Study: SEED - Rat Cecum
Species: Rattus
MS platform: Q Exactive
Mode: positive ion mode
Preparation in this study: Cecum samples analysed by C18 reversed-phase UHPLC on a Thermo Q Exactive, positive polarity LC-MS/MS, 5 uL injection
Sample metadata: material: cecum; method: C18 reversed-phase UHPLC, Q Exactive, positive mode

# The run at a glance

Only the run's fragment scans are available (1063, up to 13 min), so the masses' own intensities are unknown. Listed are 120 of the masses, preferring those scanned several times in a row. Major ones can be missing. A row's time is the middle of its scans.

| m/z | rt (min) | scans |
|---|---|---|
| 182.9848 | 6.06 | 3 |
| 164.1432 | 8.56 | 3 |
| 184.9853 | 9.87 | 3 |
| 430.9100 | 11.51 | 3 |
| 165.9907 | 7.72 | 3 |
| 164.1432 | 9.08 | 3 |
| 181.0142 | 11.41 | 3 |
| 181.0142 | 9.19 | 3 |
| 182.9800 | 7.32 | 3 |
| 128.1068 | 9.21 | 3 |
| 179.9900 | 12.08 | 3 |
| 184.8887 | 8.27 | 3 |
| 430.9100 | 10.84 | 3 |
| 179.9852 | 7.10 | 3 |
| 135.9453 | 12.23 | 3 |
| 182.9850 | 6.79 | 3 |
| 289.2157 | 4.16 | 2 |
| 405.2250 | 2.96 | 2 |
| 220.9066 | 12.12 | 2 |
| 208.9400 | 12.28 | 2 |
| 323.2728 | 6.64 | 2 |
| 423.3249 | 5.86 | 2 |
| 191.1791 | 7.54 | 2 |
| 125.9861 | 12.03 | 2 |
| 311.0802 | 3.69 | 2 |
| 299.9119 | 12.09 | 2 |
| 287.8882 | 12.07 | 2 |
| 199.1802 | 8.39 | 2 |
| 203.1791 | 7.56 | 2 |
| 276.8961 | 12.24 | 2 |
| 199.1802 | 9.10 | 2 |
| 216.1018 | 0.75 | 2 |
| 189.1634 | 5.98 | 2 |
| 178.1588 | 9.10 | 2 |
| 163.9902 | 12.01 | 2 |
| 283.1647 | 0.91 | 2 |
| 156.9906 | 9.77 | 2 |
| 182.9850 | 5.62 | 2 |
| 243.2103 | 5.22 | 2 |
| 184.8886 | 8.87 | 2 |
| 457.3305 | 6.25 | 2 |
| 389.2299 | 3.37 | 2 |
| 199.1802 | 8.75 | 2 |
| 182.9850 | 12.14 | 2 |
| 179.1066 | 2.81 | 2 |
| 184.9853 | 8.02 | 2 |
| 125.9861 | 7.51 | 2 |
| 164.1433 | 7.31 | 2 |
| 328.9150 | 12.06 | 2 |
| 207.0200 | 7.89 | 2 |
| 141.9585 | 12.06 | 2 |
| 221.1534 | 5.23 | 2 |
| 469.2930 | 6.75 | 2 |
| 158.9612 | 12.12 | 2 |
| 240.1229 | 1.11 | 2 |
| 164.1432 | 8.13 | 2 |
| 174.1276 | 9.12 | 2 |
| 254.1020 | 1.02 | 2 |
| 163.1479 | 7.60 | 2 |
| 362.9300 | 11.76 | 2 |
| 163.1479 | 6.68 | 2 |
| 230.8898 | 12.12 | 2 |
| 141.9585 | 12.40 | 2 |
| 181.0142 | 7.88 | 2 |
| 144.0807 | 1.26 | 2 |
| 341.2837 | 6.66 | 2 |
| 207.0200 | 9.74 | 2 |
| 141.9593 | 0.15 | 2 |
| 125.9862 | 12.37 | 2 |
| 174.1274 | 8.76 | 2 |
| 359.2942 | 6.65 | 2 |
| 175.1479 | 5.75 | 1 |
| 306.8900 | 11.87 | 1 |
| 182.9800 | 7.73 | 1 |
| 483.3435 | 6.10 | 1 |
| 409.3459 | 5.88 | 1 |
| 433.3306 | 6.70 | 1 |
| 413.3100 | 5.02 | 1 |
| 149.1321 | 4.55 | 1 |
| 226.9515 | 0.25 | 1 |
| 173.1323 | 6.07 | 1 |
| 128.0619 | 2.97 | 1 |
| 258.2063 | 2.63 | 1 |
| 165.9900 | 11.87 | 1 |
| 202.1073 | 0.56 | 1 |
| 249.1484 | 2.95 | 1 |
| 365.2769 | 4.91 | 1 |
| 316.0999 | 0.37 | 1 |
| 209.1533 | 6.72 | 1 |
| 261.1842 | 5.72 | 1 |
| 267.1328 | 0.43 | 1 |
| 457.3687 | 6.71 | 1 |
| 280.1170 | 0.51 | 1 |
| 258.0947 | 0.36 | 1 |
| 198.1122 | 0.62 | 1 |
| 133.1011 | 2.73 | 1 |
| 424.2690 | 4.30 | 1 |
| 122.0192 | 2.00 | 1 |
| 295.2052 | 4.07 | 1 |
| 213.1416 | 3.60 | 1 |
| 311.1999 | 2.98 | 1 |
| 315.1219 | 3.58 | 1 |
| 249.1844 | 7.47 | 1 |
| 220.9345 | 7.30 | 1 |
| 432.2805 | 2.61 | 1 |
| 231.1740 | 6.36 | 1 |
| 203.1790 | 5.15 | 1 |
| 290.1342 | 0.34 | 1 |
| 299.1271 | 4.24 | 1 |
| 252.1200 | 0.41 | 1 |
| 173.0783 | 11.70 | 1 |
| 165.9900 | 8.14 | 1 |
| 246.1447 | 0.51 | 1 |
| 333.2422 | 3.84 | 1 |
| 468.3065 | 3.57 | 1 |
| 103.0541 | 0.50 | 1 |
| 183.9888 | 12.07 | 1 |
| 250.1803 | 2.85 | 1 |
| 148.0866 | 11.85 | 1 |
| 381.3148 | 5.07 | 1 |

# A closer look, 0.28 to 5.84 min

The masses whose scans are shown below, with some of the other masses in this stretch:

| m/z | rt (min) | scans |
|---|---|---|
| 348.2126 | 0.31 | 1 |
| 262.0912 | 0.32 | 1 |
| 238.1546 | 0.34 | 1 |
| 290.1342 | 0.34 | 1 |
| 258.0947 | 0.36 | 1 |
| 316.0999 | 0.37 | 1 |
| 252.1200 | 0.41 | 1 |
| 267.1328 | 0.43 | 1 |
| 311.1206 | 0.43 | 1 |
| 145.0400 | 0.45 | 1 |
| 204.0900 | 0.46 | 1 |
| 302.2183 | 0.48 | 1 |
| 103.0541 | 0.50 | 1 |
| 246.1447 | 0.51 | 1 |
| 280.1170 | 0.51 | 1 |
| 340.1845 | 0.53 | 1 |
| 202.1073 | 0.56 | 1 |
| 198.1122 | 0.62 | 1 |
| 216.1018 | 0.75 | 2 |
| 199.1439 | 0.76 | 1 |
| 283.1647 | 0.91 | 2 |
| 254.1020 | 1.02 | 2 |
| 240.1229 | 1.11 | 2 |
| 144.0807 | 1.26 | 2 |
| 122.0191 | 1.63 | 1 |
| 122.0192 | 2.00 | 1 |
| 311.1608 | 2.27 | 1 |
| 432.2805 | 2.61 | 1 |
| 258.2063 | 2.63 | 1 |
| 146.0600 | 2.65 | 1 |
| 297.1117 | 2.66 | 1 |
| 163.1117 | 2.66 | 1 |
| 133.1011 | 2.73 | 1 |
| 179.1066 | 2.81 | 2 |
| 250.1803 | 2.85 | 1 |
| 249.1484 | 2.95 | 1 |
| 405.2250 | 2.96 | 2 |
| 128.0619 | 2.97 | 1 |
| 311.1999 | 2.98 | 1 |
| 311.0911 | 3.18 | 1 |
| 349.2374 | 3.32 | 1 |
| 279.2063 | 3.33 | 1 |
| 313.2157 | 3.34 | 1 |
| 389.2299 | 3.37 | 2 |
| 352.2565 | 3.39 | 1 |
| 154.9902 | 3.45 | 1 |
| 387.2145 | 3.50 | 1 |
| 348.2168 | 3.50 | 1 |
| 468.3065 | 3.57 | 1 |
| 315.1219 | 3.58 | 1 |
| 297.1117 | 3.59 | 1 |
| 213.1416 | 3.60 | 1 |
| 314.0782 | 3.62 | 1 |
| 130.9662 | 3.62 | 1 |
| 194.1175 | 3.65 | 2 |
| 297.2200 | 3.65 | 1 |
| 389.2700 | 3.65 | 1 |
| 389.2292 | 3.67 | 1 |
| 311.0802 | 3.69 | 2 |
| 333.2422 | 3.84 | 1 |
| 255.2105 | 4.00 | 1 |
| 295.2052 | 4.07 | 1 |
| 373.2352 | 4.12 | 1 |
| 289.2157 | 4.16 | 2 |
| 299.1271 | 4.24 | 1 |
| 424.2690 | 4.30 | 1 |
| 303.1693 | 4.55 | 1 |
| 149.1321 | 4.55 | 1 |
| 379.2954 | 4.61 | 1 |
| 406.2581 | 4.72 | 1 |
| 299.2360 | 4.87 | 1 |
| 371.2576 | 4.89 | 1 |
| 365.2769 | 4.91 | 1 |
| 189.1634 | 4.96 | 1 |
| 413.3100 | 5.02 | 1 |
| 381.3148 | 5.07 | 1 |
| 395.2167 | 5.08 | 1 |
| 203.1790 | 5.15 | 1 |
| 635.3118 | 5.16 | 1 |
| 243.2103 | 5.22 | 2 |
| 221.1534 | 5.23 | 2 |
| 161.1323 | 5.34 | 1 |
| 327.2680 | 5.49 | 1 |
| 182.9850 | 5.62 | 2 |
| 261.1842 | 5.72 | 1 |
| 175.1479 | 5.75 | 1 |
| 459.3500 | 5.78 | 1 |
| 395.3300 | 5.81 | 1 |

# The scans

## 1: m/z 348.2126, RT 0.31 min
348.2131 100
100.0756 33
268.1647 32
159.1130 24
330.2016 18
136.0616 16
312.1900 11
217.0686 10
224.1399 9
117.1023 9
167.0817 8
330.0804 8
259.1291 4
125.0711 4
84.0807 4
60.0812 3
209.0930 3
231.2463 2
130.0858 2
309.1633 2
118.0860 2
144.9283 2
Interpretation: Candidate ion formulas, none certain: C15H30N3O6+, score 0.56. If right, neutral C15H29N3O6, [M+H]+. If C15H30N3O6+: fragments: 330.2016 C15H28N3O5+, 268.1647 C13H22N3O3+, 259.1291 C11H19N2O5+, 167.0817 C8H11N2O2+, 159.1130 C7H15N2O2+, 130.0858 C6H12NO2+, 125.0711 C6H9N2O+, 118.0860 C5H12NO2+, 117.1023 C5H13N2O+, 100.0756 C5H10NO+, 84.0807 C5H10N+, 60.0812 C3H10N+. Precursor loses H2O to 330.2016.

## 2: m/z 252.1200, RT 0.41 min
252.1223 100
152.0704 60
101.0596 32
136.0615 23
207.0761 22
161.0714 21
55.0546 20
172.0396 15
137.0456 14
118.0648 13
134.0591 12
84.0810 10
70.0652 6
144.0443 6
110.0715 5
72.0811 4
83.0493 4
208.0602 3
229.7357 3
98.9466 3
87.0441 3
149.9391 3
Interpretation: C13H18NO4+; most likely C13H17NO4 as [M+H]+. No structure assigned.
Fragment ions:
- 55.0546 C4H7+
- 70.0652 C4H8N+
- 72.0811 C4H10N+
- 83.0493 C5H7O+
- 84.0810 C5H10N+
- 87.0441 C4H7O2+
- 101.0596 C5H9O2+
- 118.0648 C8H8N+
- 134.0591 C8H8NO+
- 152.0704 C8H10NO2+
- 172.0396 C10H6NO2+
- 208.0602 C10H10NO4+ loss of C3H8
- 252.1223 C13H18NO4+ precursor

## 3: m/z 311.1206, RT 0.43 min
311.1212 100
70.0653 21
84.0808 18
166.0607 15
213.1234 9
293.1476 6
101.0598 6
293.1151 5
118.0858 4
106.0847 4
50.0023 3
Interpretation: Tentative composition C12H20N2NaO6+. Another ion of the same compound would help confirm this.
Fragment ions:
- 50.0023 C3N+
- 70.0653 C4H8N+
- 84.0808 C5H10N+
- 101.0598 C5H9O2+
- 118.0858 C5H12NO2+
- 213.1234 C10H17N2O3+ loss of C2H3NaO3
- 311.1212 C12H20N2NaO6+ precursor

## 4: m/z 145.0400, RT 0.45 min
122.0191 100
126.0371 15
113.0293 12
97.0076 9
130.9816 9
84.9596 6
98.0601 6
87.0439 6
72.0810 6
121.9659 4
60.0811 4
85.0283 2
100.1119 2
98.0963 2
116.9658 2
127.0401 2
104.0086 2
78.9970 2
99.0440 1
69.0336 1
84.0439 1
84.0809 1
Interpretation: Not annotated.

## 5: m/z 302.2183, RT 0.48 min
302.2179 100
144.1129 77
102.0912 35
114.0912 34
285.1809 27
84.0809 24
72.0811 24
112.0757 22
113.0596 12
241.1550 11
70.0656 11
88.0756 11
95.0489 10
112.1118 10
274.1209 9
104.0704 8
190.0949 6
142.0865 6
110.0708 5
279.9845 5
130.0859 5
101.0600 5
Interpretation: C13H28N5O3+; most likely C13H27N5O3 as [M+H]+. No structure assigned.
Possible structures for C13H27N5O3 [M+H]+ (probability):
- CC(=O)NC(C(=O)NC(CO)CCCNC(=N)N)C(C)C (in silico): 20%
- something else: 80%
Fragment ions:
- 70.0656 C4H8N+
- 72.0811 C4H10N+
- 84.0809 C5H10N+
- 88.0756 C4H10NO+
- 95.0489 C6H7O+
- 101.0600 C5H9O2+
- 102.0912 C5H12NO+
- 104.0704 C4H10NO2+
- 110.0708 C5H8N3+
- 112.0757 C6H10NO+
- 112.1118 C7H14N+
- 113.0596 C6H9O2+
- 114.0912 C6H12NO+
- 130.0859 C6H12NO2+
- 142.0865 C7H12NO2+
- 144.1129 C6H14N3O+
- 241.1550 C12H21N2O3+ loss of CH7N3
- 302.2179 C13H28N5O3+ precursor

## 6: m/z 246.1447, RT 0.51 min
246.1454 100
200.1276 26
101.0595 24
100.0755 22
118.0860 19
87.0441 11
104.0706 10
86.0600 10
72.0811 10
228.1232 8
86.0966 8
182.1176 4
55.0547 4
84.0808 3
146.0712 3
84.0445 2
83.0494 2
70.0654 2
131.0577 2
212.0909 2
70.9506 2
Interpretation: Composition C10H20N3O4+; not identified further.
Fragment ions:
- 55.0547 C4H7+
- 70.0654 C4H8N+
- 72.0811 C4H10N+
- 83.0494 C5H7O+
- 84.0445 C4H6NO+
- 84.0808 C5H10N+
- 86.0600 C4H8NO+
- 86.0966 C5H12N+
- 87.0441 C4H7O2+
- 100.0755 C5H10NO+
- 101.0595 C5H9O2+
- 104.0706 C4H10NO2+
- 118.0860 C5H12NO2+
- 146.0712 C8H8N3+
- 246.1454 C10H20N3O4+ precursor

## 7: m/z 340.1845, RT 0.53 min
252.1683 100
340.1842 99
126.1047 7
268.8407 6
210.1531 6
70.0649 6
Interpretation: Tentative composition C14H27N3NaO5+. Another ion of the same compound would help confirm this.
Fragment ions:
- 70.0649 C4H8N+
- 252.1683 C11H23N3NaO2+ loss of C3H4O3
- 340.1842 C14H27N3NaO5+ precursor

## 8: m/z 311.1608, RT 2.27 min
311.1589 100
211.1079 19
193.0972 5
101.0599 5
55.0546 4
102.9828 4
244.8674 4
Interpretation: Tentative composition C15H23N2O5+. A better scan would help confirm this.
Fragment ions:
- 55.0546 C4H7+
- 101.0599 C5H9O2+
- 193.0972 C10H13N2O2+
- 211.1079 C10H15N2O3+
- 311.1589 C15H23N2O5+ precursor

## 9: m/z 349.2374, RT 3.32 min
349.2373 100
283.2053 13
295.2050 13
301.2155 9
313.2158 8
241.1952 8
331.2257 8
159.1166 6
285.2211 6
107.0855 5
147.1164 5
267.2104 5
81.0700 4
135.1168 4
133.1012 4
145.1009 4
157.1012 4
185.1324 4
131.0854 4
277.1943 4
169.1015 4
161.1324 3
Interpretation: [M+H]+ of C21H32O4; best candidate, uncertain: Alfadolone, CC12CC(=O)C3C(CCC4CC(O)CCC43C)C1CCC2C(=O)CO.
Possible structures for C21H32O4 [M+H]+ (probability):
- Alfadolone, CC12CC(=O)C3C(CCC4CC(O)CCC43C)C1CCC2C(=O)CO: 61%
- CC(=O)C1(O)CCC2C3CCC4CC(O)CCC4(C)C3C(=O)CC21C: 7%
- CC12CCCCC1CCC1C2C2CC3(C(O)O2)C(C(=O)CO)CCC13: 5%
- CC12CCC(O)CC1CCC1C2C(=O)CC2(C)C1CCC(=O)C2(C)O: 4%
- something else: 23%
Fragment ions:
- 81.0700 C6H9+
- 107.0855 C8H11+
- 131.0854 C10H11+
- 133.1012 C10H13+
- 135.1168 C10H15+
- 145.1009 C11H13+
- 147.1164 C11H15+
- 157.1012 C12H13+
- 159.1166 C12H15+
- 161.1324 C12H17+
- 169.1015 C13H13+
- 185.1324 C14H17+
- 241.1952 C18H25+
- 267.2104 C20H27+
- 277.1943 C21H25+
- 283.2053 C20H27O+
- 285.2211 C20H29O+ loss of CH2O2 + H2O
- 295.2050 C21H27O+ loss of 3 H2O
- 301.2155 C20H29O2+ loss of CH4O2
- 313.2158 C21H29O2+ loss of 2 H2O
- 331.2257 C21H31O3+ loss of H2O
- 349.2373 C21H33O4+ precursor

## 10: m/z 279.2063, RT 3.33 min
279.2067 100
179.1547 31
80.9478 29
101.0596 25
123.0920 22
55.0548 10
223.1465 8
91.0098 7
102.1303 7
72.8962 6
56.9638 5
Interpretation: Tentative composition C16H27N2O2+. A better scan would help confirm this.
Fragment ions:
- 55.0548 C4H7+
- 101.0596 C5H9O2+
- 123.0920 C7H11N2+
- 179.1547 C11H19N2+
- 279.2067 C16H27N2O2+ precursor

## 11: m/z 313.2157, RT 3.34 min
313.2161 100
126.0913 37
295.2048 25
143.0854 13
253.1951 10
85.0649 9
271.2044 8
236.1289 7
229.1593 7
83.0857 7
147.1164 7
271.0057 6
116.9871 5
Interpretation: Comes out with scan 9, and together they fit one molecule, C21H32O4, as [M+H]+ there and [M+H-2H2O]+ here. That would make the ion C21H29O2+.
Possible structures (probability):
- dydrogesterone, CC(=O)C1CCC2C3C=CC4=CC(=O)CCC4(C)C3CCC12C as [M+H]+: 34%
- Demegestone, CC(=O)C1(C)CCC2C3CCC4=CC(=O)CCC4=C3CCC21C as [M+H]+: 19%
- 6beta-hydroxyprogesterone, CC(=O)C1CCC2C3CC(O)C4=CC(=O)CCC4(C)C3CCC12C as [M+H-H2O]+: 9%
- something else: 38%
Fragment ions:
- 83.0857 C6H11+
- 85.0649 C5H9O+
- 143.0854 C11H11+
- 147.1164 C11H15+
- 229.1593 C16H21O+ loss of C5H8O
- 253.1951 C19H25+ loss of C2H4O2
- 271.2044 C19H27O+ loss of C2H2O
- 295.2048 C21H27O+ loss of H2O
- 313.2161 C21H29O2+ precursor

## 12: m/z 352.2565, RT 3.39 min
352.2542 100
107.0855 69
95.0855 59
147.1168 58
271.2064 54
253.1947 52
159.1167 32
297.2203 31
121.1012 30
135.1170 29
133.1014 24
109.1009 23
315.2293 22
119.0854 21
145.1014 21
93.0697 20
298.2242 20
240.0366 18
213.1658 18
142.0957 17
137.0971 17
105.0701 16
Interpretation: Precursor loses 3 H2O to 298.2242. Low-mass fragments fit 147.1168 C11H15+, 145.1014 C11H13+, 135.1170 C10H15+, 133.1014 C10H13+, 121.1012 C9H13+, 119.0854 C9H11+, 109.1009 C8H13+, 107.0855 C8H11+, 105.0701 C8H9+, 95.0855 C7H11+, 93.0697 C7H9+.

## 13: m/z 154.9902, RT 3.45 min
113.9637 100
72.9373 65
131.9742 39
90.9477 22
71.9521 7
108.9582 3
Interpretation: Likely inorganic or metal-containing ion.

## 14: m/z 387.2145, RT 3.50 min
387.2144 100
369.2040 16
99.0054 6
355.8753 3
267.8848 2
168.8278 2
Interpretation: Composition C21H32NaO5+; not identified further. A better scan would help confirm this.
Fragment ions:
- 99.0054 C2H4NaO3+
- 369.2040 C21H30NaO4+ loss of H2O
- 387.2144 C21H32NaO5+ precursor

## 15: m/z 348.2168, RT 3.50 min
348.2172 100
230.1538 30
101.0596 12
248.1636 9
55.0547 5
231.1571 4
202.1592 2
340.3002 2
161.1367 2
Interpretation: Tentative composition C20H30NO4+.
Possible structures for C20H30NO4 [M]+ (probability):
- O=C(O)CCCCCCCC=Cc1cccc[n+]1CCCCC(=O)O (in silico): 13%
- O=C(O)CCCCCCCC=Cc1ccc[n+](CCCCC(=O)O)c1 (in silico): 4%
- something else: 83%
Fragment ions:
- 55.0547 C4H7+
- 101.0596 C5H9O2+
- 202.1592 C14H20N+
- 230.1538 C15H20NO+
- 248.1636 C15H22NO2+
- 348.2172 C20H30NO4+ precursor

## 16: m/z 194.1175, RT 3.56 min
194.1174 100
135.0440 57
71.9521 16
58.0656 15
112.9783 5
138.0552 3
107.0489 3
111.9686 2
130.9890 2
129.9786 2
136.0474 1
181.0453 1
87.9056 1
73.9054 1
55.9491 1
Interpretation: C11H16NO2+; most likely C11H16NO2 as [M]+. No structure assigned.
Possible structures for C11H16NO2 [M]+ (probability):
- (4-carboxyphenyl)methyl-trimethylazanium, C[N+](C)(C)Cc1ccc(C(=O)O)cc1: 48%
- (3-carboxyphenyl)methyl-trimethylazanium, C[N+](C)(C)Cc1cccc(C(=O)O)c1: 3%
- something else: 49%
Fragment ions:
- 58.0656 C3H8N+
- 107.0489 C7H7O+ loss of C4H9NO
- 135.0440 C8H7O2+ loss of C3H9N
- 138.0552 C7H8NO2+ loss of C4H8
- 194.1174 C11H16NO2+ precursor

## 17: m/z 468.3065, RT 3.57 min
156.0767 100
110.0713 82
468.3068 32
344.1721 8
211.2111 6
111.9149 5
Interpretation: Tentative composition C24H42N3O6+.
Fragment ions:
- 110.0713 C5H8N3+
- 156.0767 C6H10N3O2+
- 468.3068 C24H42N3O6+ precursor

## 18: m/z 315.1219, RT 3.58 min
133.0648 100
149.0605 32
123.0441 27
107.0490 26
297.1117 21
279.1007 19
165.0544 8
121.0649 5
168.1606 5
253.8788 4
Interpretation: C18H19O5+; most likely C18H18O5 as [M+H]+. No structure assigned.
Possible structures for C18H18O5 [M+H]+ (probability):
- 5-Hydroxyenterolactone, O=C1OCC(Cc2cccc(O)c2)C1Cc1cc(O)cc(O)c1: 26%
- 4'-Hydroxyenterolactone, O=C1OCC(Cc2ccc(O)c(O)c2)C1Cc1cccc(O)c1: 10%
- 4-Hydroxyenterolactone, O=C1OCC(Cc2cccc(O)c2)C1Cc1ccc(O)c(O)c1: 8%
- 6'-Hydroxyenterolactone, O=C1OCC(Cc2cc(O)ccc2O)C1Cc1cccc(O)c1: 4%
- 6-Hydroxyenterolactone, O=C1OCC(Cc2cccc(O)c2)C1Cc1cc(O)ccc1O: 4%
- something else: 48%
Fragment ions:
- 107.0490 C7H7O+
- 121.0649 C8H9O+
- 123.0441 C7H7O2+
- 133.0648 C9H9O+
- 149.0605 C9H9O2+
- 165.0544 C9H9O3+
- 279.1007 C18H15O3+ loss of 2 H2O
- 297.1117 C18H17O4+ loss of H2O

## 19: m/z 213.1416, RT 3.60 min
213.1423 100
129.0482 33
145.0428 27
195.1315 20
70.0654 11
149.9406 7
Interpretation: Likely inorganic or metal-containing ion. A better scan would help confirm this.

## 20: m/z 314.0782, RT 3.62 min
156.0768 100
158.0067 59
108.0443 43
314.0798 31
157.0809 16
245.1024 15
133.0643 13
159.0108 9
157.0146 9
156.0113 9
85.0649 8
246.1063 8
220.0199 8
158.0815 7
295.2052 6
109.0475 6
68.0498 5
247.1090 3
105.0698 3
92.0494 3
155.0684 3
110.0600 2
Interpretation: Low-mass fragments fit 156.0768 C6H10N3O2+, 108.0443 C6H6NO+, 85.0649 C5H9O+, 68.0498 C4H6N+.

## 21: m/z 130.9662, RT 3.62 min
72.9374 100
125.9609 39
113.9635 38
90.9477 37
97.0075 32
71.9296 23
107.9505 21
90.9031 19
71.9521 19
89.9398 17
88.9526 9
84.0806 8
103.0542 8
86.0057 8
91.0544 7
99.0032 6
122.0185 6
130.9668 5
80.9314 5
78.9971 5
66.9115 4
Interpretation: Likely inorganic or metal-containing ion.

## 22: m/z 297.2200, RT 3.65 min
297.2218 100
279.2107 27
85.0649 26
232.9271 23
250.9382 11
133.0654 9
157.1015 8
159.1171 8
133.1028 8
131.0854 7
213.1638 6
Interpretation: Tentative composition C21H29O+. A better scan would help confirm this.
Fragment ions:
- 85.0649 C5H9O+
- 131.0854 C10H11+
- 133.0654 C9H9O+
- 157.1015 C12H13+
- 159.1171 C12H15+
- 213.1638 C16H21+ loss of C5H8O
- 279.2107 C21H27+ loss of H2O
- 297.2218 C21H29O+ precursor

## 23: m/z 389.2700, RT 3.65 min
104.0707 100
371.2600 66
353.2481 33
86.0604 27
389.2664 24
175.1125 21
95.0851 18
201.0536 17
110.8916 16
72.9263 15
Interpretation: Precursor loses H2O to 371.2600, 2 H2O to 353.2481. Low-mass fragments fit 104.0707 C4H10NO2+, 95.0851 C7H11+, 86.0604 C4H8NO+.

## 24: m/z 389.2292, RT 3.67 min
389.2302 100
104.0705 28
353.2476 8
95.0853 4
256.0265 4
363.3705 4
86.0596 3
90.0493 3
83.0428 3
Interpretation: Tentative composition C21H34NaO5+. A better scan would help confirm this.

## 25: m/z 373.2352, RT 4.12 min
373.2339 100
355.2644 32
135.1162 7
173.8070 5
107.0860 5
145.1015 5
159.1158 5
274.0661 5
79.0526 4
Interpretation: Tentative composition C21H34NaO4+. A better scan would help confirm this.

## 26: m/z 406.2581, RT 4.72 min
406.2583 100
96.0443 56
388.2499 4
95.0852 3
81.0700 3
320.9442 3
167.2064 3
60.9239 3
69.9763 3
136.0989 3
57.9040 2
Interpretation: Tentative composition C23H36NO5+. A better scan would help confirm this.
Possible structures for C23H35NO5 [M+H]+ (probability):
- CCON=C(C)C1CCC2(O)C3=CC(=O)C4CC(O)C(O)CC4(C)C3CCC12C: 28%
- something else: 72%
Fragment ions:
- 81.0700 C6H9+
- 95.0852 C7H11+
- 96.0443 C5H6NO+
- 406.2583 C23H36NO5+ precursor

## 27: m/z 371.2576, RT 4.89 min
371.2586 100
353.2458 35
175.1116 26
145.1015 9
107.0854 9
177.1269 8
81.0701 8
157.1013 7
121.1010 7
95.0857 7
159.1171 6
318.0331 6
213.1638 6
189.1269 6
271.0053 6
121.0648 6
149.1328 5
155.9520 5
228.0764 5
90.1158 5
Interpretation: Composition C24H35O3+; not identified further.
Possible structures (probability):
- 3,6-Diketocholanic acid, CC(CCC(=O)O)C1CCC2C3CC(=O)C4CC(=O)CCC4(C)C3CCC12C as [M+H-H2O]+: 7%
- CC(CCC(=O)O)C1CCC2C3C=CC4=CC5CC(O5)C4(C)C3CCC12C as [M+H]+: 4%
- something else: 89%
Fragment ions:
- 81.0701 C6H9+
- 95.0857 C7H11+
- 107.0854 C8H11+
- 121.0648 C8H9O+
- 121.1010 C9H13+
- 145.1015 C11H13+
- 149.1328 C11H17+
- 157.1013 C12H13+
- 159.1171 C12H15+
- 175.1116 C12H15O+
- 177.1269 C12H17O+
- 189.1269 C13H17O+
- 213.1638 C16H21+
- 371.2586 C24H35O3+ precursor

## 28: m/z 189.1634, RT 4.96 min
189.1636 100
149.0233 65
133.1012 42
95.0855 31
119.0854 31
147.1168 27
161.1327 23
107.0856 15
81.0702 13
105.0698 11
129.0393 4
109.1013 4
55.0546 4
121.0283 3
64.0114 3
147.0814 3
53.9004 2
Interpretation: Composition C14H21+; not identified further.
Possible structures for C14H22O [M+H-H2O]+ (probability):
- C=C(C)C1CCC2(C)CCC(O)C=C2C1: 9%
- CC1(O)CCC2C=CCC3C(C21)C3(C)C (in silico): 3%
- CC1=CC2(C=CC(C)O2)C(C(C)C)CC1: 3%
- something else: 85%
Fragment ions:
- 55.0546 C4H7+
- 81.0702 C6H9+
- 95.0855 C7H11+ loss of C7H10
- 105.0698 C8H9+ loss of C6H12
- 107.0856 C8H11+ loss of C6H10
- 109.1013 C8H13+ loss of C6H8
- 119.0854 C9H11+ loss of C5H10
- 133.1012 C10H13+ loss of C4H8
- 147.1168 C11H15+ loss of C3H6
- 161.1327 C12H17+ loss of C2H4
- 189.1636 C14H21+ precursor

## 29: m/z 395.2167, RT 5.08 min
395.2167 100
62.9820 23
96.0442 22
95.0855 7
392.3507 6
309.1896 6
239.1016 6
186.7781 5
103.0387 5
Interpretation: Low-mass fragments fit 103.0387 C4H7O3+, 96.0442 C5H6NO+, 95.0855 C7H11+.

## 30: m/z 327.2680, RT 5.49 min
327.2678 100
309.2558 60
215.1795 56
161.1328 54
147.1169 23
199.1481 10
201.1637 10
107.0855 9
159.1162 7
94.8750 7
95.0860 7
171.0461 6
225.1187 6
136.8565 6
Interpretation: Composition C23H35O+; not identified further. Likely class: Steroids and steroid derivatives.
Possible structures (probability):
- C=C1C=CCC23CCC4C(CCC5CC(O)CCC54C)C2CCC13 as [M+H]+: 17%
- C#CC(C)C1CCC2C3CC=C4CC(O)CCC4(C)C3CCC12C as [M+H]+: 9%
- CC1CC(O)CC2CCC3=C4CCC5CCCCC5C4=CCC3C12 as [M+H]+: 5%
- C=C=CC(O)C1CCC2C3CCC4CC(O)CCC4(C)C3CCC12C as [M+H-H2O]+: 4%
- something else: 65%
Fragment ions:
- 95.0860 C7H11+
- 107.0855 C8H11+
- 147.1169 C11H15+
- 159.1162 C12H15+
- 161.1328 C12H17+
- 199.1481 C15H19+
- 201.1637 C15H21+
- 215.1795 C16H23+
- 327.2678 C23H35O+ precursor

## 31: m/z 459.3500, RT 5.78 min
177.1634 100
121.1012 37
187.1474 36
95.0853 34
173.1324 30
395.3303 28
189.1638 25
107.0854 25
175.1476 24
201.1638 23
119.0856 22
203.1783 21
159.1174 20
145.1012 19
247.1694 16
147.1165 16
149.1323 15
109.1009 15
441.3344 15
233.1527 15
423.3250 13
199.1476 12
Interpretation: Candidate ion formulas, none certain: C26H51O4S+, score 0.26. Low-mass fragments fit 173.1324 C13H17+, 149.1323 C11H17+, 147.1165 C11H15+, 145.1012 C11H13+, 121.1012 C9H13+, 119.0856 C9H11+, 109.1009 C8H13+, 107.0854 C8H11+, 95.0853 C7H11+.

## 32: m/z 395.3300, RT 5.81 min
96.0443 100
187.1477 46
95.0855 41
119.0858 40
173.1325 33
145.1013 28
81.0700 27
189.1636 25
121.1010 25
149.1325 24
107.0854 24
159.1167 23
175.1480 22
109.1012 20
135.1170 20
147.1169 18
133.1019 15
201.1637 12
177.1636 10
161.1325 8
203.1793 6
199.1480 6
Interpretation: Tentative composition C28H43O+. Another ion of the same compound would help confirm this.
Fragment ions:
- 81.0700 C6H9+
- 95.0855 C7H11+
- 107.0854 C8H11+
- 109.1012 C8H13+
- 119.0858 C9H11+
- 121.1010 C9H13+
- 133.1019 C10H13+
- 135.1170 C10H15+
- 145.1013 C11H13+
- 147.1169 C11H15+
- 149.1325 C11H17+
- 159.1167 C12H15+
- 161.1325 C12H17+
- 173.1325 C13H17+
- 175.1480 C13H19+
- 177.1636 C13H21+
- 187.1477 C14H19+
- 189.1636 C14H21+
- 199.1480 C15H19+
- 201.1637 C15H21+
- 203.1793 C15H23+

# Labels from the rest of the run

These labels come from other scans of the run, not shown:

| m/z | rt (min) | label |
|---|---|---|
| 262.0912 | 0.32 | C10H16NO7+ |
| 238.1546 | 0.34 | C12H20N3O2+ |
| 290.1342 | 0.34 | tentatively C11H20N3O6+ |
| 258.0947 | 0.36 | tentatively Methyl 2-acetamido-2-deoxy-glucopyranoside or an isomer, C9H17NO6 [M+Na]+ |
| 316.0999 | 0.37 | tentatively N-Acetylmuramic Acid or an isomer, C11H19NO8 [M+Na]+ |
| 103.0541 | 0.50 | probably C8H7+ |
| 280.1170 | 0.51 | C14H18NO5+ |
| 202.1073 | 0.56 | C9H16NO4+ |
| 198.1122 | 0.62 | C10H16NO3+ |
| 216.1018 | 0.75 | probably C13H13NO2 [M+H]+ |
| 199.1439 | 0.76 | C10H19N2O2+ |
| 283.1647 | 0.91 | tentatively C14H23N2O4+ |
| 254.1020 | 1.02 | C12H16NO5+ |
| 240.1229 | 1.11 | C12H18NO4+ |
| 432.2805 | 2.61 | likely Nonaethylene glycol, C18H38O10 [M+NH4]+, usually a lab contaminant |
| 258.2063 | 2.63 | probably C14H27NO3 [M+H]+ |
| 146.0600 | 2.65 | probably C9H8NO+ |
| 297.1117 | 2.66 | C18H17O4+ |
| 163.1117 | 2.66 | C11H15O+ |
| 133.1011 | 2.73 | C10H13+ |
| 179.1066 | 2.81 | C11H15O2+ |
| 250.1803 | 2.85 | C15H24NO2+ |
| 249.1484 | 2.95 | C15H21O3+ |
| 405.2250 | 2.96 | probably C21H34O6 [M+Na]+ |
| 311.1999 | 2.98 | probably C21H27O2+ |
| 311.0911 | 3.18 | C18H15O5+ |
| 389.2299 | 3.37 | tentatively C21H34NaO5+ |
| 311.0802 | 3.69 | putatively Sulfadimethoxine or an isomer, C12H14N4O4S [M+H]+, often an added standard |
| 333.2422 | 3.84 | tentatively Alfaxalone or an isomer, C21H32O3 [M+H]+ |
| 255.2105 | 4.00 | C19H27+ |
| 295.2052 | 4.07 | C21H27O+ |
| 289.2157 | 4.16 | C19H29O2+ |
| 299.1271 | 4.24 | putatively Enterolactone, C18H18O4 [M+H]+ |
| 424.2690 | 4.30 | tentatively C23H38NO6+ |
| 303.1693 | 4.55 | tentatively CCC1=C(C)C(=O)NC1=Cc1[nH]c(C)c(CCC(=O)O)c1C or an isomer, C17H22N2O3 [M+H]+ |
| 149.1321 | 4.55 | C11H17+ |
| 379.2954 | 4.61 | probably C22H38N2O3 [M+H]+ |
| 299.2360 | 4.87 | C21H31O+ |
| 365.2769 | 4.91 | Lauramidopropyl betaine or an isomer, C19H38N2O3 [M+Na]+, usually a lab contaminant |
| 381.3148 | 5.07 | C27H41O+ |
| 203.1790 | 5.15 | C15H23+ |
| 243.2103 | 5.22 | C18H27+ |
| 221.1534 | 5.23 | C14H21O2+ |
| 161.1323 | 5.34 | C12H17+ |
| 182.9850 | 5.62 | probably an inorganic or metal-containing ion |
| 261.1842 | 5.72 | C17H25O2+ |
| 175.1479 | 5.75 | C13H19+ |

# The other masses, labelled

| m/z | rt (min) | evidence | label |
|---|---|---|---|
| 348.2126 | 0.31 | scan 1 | not assigned |
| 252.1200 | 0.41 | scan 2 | probably C13H17NO4 [M+H]+ |
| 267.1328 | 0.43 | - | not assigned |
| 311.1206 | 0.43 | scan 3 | tentatively C12H20N2NaO6+ |
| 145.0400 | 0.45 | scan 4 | not assigned |
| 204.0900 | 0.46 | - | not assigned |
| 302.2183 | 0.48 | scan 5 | probably C13H27N5O3 [M+H]+ |
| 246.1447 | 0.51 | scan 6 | C10H20N3O4+ |
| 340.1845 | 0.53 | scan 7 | tentatively C14H27N3NaO5+ |
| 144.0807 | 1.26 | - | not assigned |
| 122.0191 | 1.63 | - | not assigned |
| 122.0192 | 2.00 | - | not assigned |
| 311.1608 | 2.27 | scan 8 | tentatively C15H23N2O5+ |
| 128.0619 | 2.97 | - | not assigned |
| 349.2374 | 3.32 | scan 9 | tentatively Alfadolone, C21H32O4 [M+H]+ |
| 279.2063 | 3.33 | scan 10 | tentatively C16H27N2O2+ |
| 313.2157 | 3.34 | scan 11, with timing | probably [M+H-2H2O]+ of the molecule that gives 349.2374 (tentatively Alfadolone) |
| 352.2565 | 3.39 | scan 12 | not assigned |
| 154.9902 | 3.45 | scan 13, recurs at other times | probably an inorganic or metal-containing ion (perhaps background, or a peak's tail) |
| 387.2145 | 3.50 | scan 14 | probably C21H32NaO5+ |
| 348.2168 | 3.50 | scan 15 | tentatively C20H30NO4+ |
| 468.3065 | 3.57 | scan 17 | tentatively C24H42N3O6+ |
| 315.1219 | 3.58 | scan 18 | probably C18H18O5 [M+H]+ |
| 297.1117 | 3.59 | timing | probably [M+H-H2O]+ of the molecule that gives 315.1219 (C18H18O5) |
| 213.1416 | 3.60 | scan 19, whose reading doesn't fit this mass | not assigned |
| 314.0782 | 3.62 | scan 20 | not assigned |
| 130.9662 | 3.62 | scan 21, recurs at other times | probably an inorganic or metal-containing ion (perhaps background, or a peak's tail) |
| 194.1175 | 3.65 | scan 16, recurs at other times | probably C11H16NO2 [M]+ (perhaps background, or a peak's tail) |
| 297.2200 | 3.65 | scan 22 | tentatively C21H29O+ |
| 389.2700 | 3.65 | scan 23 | not assigned |
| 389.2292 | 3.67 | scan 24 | tentatively C21H34NaO5+ |
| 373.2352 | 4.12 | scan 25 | tentatively C21H34NaO4+ |
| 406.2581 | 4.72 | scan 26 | tentatively C23H36NO5+ |
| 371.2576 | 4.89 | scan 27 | C24H35O3+ |
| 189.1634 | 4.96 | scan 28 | C14H21+ |
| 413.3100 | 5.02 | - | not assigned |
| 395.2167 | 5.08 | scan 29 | not assigned |
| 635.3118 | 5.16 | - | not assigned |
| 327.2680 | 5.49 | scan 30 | C23H35O+ |
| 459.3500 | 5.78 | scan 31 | not assigned |
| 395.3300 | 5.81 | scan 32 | tentatively C28H43O+ |

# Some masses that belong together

- At 3.32 min, 2 masses probably come from one molecule, tentatively Alfadolone (C21H32O4): 349.2374 [M+H]+ and 313.2157 [M+H-2H2O]+.
- At 3.58 min, 2 masses probably come from one molecule, C18H18O5: 315.1219 [M+H]+ and 297.1117 [M+H-H2O]+.